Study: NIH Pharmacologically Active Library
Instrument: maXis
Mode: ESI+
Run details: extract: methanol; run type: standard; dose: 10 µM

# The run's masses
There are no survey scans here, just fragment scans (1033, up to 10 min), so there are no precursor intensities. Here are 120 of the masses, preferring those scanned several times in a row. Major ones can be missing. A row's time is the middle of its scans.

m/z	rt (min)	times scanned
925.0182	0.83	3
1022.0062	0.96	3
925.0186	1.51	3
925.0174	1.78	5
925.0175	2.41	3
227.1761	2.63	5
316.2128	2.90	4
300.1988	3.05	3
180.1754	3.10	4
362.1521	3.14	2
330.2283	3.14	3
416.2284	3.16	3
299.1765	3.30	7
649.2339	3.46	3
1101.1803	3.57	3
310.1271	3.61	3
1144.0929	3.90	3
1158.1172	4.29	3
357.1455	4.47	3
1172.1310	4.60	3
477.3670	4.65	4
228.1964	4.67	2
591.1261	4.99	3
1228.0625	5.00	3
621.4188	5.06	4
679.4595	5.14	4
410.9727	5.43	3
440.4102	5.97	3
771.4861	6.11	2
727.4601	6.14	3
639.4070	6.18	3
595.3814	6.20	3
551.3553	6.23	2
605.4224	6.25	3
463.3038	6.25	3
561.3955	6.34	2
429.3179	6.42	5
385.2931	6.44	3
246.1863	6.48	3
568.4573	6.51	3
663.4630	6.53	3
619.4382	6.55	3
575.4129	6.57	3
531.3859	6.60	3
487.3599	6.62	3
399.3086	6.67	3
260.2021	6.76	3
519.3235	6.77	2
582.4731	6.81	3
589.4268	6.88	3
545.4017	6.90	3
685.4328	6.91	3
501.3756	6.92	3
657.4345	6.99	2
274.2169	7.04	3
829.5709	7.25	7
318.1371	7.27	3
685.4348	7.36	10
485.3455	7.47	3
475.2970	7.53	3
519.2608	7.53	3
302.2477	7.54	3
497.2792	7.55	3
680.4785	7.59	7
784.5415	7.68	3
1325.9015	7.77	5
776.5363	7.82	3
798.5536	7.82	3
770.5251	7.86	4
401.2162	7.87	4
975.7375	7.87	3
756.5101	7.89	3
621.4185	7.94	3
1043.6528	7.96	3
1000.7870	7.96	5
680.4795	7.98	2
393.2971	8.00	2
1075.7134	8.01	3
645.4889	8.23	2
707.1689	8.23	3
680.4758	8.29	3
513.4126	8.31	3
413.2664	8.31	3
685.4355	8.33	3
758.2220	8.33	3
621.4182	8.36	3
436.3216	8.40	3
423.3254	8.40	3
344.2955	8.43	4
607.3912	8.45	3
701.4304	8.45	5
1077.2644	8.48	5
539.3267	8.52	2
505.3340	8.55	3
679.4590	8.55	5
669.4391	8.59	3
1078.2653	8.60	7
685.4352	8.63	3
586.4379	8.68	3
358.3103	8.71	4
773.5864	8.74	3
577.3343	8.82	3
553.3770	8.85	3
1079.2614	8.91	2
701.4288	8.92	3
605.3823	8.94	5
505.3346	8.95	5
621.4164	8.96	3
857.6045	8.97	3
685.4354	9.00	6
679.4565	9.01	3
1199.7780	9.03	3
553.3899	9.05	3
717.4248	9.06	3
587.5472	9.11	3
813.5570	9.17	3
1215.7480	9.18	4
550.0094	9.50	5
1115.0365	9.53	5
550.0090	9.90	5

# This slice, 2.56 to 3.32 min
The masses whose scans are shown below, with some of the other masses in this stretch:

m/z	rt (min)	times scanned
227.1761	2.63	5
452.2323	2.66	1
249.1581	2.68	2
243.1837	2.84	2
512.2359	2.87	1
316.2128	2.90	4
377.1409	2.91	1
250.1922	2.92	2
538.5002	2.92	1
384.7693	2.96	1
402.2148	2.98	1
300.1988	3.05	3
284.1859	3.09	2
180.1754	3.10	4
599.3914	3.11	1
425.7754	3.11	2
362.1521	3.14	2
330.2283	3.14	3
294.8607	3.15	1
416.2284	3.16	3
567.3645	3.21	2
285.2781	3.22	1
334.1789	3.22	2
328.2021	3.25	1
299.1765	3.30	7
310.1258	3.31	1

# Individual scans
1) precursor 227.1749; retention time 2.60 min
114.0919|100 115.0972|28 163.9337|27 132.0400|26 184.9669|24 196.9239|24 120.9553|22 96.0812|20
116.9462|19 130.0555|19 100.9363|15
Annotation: Composition C12H23N2O2+; not identified further. A better scan would help confirm this. Some main peaks are unassigned, so the spectrum may be mixed.

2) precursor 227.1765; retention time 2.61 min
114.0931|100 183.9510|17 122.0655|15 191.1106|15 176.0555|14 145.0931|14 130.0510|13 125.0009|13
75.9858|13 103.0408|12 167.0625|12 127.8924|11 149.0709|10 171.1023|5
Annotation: Composition C12H23N2O2+; not identified further. A better scan would help confirm this. Some main peaks are unassigned, so the spectrum may be mixed.

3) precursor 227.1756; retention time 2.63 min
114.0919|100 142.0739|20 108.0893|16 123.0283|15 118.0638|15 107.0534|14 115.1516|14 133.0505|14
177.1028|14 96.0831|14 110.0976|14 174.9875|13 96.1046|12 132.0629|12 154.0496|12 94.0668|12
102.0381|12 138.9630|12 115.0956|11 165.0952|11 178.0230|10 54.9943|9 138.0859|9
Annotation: Composition C12H23N2O2+; not identified further. A better scan would help confirm this. Some main peaks are unassigned, so the spectrum may be mixed.

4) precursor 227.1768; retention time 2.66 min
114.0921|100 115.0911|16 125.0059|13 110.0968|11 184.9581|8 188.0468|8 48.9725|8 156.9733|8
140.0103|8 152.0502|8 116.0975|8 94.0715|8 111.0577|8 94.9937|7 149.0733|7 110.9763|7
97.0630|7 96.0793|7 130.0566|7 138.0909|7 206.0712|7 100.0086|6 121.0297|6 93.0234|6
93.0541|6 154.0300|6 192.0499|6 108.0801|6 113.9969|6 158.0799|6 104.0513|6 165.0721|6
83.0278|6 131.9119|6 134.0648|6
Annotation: Composition C12H23N2O2+; not identified further. A better scan would help confirm this.
Peak formulas, by exact mass:
138.0909 = C8H12NO+ loss of C4H11NO
121.0297 = C7H5O2+
114.0921 = C6H12NO+ loss of C6H11NO
110.0968 = C7H12N+ loss of C5H11NO2
108.0801 = C7H10N+ loss of C5H13NO2
97.0630 = C6H9O+ loss of C6H14N2O
96.0793 = C6H10N+ loss of C6H13NO2

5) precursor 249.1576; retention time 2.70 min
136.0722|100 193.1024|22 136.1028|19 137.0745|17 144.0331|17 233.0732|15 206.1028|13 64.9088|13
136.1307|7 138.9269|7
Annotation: Composition C12H22N2NaO2+; not identified further. A better scan would help confirm this.
Peak formulas, by exact mass:
136.0722 = C6H11NNaO+ loss of C6H11NO

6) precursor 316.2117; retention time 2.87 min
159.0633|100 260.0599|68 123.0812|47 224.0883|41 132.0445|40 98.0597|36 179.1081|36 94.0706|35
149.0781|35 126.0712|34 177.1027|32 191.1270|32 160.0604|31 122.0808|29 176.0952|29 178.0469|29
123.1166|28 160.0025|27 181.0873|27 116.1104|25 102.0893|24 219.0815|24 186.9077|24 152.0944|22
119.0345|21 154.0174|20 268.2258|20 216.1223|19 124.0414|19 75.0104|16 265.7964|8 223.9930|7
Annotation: Ion formula probably C16H30NO5+.

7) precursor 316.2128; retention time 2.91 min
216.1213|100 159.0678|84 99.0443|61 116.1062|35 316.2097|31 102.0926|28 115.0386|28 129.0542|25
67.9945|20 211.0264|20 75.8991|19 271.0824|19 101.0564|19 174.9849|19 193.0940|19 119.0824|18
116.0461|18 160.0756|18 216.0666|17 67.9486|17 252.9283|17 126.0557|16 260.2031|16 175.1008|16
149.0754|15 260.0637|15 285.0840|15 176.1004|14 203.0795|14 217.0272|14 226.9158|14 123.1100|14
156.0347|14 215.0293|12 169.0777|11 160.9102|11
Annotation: Ion formula probably C16H30NO5+. A better scan would help confirm this.
Peak formulas, by exact mass:
316.2097 = precursor
216.1213 = C10H18NO4+ loss of C6H12O
160.0756 = C10H10NO+
129.0542 = C6H9O3+ loss of C10H21NO2
126.0557 = C6H8NO2+ loss of C10H22O3
116.1062 = C6H14NO+
115.0386 = C5H7O3+
102.0926 = C5H12NO+
99.0443 = C5H7O2+
Structure candidates, most likely first:
COC(=O)CCC(=O)OCCN1C(C)(C)CC(O)CC1(C)C as [M+H]+, p=0.10
CCC=CC[N+](C)(CCOC)CCOC(=O)CCC(=O)OC as [M]+, p=0.05
COC(=O)CCC(=O)OCCN1C(C)(C)CCC(O)C1(C)C as [M+H]+, p=0.03
none of these, p=0.82

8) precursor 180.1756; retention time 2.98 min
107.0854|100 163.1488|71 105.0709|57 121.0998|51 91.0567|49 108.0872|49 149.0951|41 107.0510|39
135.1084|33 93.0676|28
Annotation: Composition C12H22N+; not identified further. Some main peaks are unassigned, so the spectrum may be mixed.

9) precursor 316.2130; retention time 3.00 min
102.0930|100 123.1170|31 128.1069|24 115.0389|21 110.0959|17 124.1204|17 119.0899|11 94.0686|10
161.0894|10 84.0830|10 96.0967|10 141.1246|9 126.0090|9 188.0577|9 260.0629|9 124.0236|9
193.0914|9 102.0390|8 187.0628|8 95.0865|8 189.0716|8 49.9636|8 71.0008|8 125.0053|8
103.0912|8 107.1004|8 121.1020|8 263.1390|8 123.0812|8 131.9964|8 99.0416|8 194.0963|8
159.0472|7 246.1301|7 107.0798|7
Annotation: Ion formula probably C16H30NO5+. A better scan would help confirm this. Some main peaks are unassigned, so the spectrum may be mixed.

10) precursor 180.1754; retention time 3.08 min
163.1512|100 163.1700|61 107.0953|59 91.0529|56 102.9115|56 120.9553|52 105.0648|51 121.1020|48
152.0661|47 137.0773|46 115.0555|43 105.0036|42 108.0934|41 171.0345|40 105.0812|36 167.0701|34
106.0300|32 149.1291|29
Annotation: Ion formula probably C12H22N+. Some main peaks are unassigned, so the spectrum may be mixed.

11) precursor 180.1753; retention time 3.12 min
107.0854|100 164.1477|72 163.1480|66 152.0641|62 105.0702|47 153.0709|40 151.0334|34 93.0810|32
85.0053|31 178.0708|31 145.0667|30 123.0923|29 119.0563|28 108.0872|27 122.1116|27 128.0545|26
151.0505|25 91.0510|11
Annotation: Composition C12H22N+; not identified further. Some main peaks are unassigned, so the spectrum may be mixed.

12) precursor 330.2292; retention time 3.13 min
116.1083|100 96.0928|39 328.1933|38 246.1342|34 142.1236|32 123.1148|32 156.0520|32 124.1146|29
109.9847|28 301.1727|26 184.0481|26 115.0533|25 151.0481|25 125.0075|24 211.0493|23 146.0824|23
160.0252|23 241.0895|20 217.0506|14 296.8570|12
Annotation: Likely formula C17H31NO5 ([M+H]+, ion C17H32NO5+). A better scan would help confirm this.
Peak formulas, by exact mass:
246.1342 = C11H20NO5+ loss of C6H12
160.0252 = C5H6NO5+ loss of C12H26
146.0824 = C6H12NO3+ loss of C11H20O2
142.1236 = C8H16NO+ loss of C9H16O4
123.1148 = C9H15+
116.1083 = C6H14NO+
115.0533 = C9H7+

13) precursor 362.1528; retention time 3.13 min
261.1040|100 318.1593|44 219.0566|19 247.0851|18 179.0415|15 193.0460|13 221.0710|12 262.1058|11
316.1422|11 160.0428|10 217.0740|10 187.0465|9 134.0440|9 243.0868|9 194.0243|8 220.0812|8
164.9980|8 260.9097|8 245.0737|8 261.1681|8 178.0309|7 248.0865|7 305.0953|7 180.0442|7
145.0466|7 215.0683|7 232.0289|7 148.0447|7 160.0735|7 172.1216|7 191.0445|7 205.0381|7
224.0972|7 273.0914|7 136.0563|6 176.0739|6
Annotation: Likely Levofloxacin, CC1COc2c(N3CCN(C)CC3)c(F)cc3c(=O)c(C(=O)O)cn1c23 (C18H20FN3O4, [M+H]+). Likely class: Quinolines and derivatives.
Peak formulas, by exact mass:
318.1593 = C17H21FN3O2+ loss of CO2
316.1422 = C17H19FN3O2+ loss of CH2O2
273.0914 = C16H14FO3+ loss of C2H7N3O
245.0737 = C13H10FN2O2+ loss of C5H11NO2
221.0710 = C11H10FN2O2+ loss of C7H11NO2
219.0566 = C11H8FN2O2+ loss of C7H13NO2
205.0381 = C10H6FN2O2+ loss of C8H15NO2
178.0309 = C9H5FNO2+ loss of C9H16N2O2
160.0735 = C10H10NO+
136.0563 = C8H7FN+
134.0440 = C4H8NO4+
Structure candidates for C18H20FN3O4 [M+H]+, most likely first:
Levofloxacin, CC1COc2c(N3CCN(C)CC3)c(F)cc3c(=O)c(C(=O)O)cn1c23, p=0.78
CC1C(C(=O)O)Oc2c(N3CCN(C)CC3)c(F)cc3c(=O)ccn1c23, p=0.06
CC1COc2c(N3CCN(C)CC3)c(F)cn3c(=O)c(C(=O)O)cc1c23, p=0.04
none of these, p=0.12

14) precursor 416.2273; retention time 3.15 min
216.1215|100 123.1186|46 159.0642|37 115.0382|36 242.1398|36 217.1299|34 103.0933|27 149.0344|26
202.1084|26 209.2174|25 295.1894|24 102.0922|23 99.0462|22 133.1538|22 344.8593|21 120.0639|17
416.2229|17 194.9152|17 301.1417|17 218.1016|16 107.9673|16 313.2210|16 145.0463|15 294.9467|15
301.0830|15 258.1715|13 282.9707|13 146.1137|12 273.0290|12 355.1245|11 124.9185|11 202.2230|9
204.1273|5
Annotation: Likely formula C20H33NO8 ([M+H]+, ion C20H34NO8+). A better scan would help confirm this.
Peak formulas, by exact mass:
416.2229 = precursor
301.1417 = C18H21O4+
295.1894 = C17H27O4+ loss of C3H7NO4
258.1715 = C13H24NO4+ loss of C7H10O4
242.1398 = C12H20NO4+ loss of C8H14O4
218.1016 = C9H16NO5+ loss of C11H18O3
216.1215 = C10H18NO4+
202.1084 = C9H16NO4+
159.0642 = C7H11O4+
120.0639 = C4H10NO3+
115.0382 = C5H7O3+
102.0922 = C5H12NO+
Structure candidates for C20H33NO8 [M+H]+, most likely first:
COC(=O)CCC(=O)OCCN1C(C)(C)CC(OC(=O)CCC(=O)O)CC1(C)C (in silico), p=0.16
none of these, p=0.84

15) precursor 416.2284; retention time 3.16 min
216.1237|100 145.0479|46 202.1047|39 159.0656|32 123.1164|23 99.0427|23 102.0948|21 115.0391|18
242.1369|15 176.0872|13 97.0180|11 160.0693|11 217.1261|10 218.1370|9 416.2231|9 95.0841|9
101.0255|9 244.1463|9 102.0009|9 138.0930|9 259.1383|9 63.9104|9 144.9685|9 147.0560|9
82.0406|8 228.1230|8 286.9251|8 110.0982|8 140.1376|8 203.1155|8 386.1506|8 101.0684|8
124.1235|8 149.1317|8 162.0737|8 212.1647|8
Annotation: Likely formula C20H33NO8 ([M+H]+, ion C20H34NO8+).
Peak formulas, by exact mass:
416.2231 = precursor
242.1369 = C12H20NO4+ loss of C8H14O4
228.1230 = C11H18NO4+ loss of C9H16O4
218.1370 = C10H20NO4+ loss of C10H14O4
216.1237 = C10H18NO4+
212.1647 = C12H22NO2+
202.1047 = C9H16NO4+
162.0737 = C6H12NO4+
159.0656 = C7H11O4+
149.1317 = C11H17+
145.0479 = C6H9O4+
123.1164 = C9H15+
115.0391 = C5H7O3+
99.0427 = C5H7O2+
95.0841 = C7H11+
Structure candidates for C20H33NO8 [M+H]+, most likely first:
COC(=O)CCC(=O)OCCN1C(C)(C)CC(OC(=O)CCC(=O)O)CC1(C)C (in silico), p=0.17
none of these, p=0.83

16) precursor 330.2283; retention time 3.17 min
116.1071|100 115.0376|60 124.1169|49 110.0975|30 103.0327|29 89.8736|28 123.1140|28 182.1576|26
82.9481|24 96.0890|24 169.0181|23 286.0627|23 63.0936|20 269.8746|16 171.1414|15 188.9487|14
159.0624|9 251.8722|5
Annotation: Composition C17H32NO5+; not identified further. A better scan would help confirm this. Some main peaks are unassigned, so the spectrum may be mixed.

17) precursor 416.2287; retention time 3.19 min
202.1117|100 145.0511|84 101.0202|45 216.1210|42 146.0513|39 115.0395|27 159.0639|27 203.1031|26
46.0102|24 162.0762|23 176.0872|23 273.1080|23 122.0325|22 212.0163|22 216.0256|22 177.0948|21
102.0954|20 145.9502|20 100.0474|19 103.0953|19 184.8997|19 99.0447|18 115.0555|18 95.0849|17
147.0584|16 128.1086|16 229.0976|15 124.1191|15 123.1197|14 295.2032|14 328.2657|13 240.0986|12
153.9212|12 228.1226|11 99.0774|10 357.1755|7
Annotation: Composition C20H34NO8+; not identified further. A better scan would help confirm this. Some main peaks are unassigned, so the spectrum may be mixed.

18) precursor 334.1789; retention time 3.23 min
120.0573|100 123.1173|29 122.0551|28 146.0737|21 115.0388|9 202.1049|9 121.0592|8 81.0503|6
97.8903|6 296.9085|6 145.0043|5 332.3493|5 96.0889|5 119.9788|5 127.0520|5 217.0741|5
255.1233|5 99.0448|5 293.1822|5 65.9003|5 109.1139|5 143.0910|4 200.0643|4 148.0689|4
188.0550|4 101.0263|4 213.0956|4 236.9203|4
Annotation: Tentatively Adiphenine, CCN(CC)CCOC(=O)C(c1ccccc1)c1ccccc1 (C20H25NO2, [M+Na]+). Another ion of the same compound would help confirm this.
Peak formulas, by exact mass:
123.1173 = C9H15+
99.0448 = C5H7O2+

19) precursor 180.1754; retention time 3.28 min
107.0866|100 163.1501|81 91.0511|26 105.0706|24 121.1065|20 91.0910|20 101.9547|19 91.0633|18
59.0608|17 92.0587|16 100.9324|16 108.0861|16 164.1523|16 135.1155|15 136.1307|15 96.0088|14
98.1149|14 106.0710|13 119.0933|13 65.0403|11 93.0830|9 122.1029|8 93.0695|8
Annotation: Composition C12H22N+; not identified further. Some main peaks are unassigned, so the spectrum may be mixed.

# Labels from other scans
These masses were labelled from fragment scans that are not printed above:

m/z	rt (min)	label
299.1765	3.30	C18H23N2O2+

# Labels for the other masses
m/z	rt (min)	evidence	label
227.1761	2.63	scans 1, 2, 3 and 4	probably C12H23N2O2+ (the spectrum may be mixed)
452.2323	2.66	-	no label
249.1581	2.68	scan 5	probably C12H22N2NaO2+
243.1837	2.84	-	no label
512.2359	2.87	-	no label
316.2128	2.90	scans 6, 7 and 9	tentatively C16H30NO5+
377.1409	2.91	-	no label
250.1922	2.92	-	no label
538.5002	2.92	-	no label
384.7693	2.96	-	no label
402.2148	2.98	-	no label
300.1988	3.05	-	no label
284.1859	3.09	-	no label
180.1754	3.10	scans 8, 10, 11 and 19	probably C12H22N+ (the spectrum may be mixed)
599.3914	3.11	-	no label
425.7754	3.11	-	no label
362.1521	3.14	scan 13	likely Levofloxacin, C18H20FN3O4 [M+H]+
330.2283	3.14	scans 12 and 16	probably C17H31NO5 [M+H]+
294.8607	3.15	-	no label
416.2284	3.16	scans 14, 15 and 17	probably C20H33NO8 [M+H]+
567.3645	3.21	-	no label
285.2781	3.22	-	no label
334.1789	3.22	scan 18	tentatively Adiphenine, C20H25NO2 [M+Na]+
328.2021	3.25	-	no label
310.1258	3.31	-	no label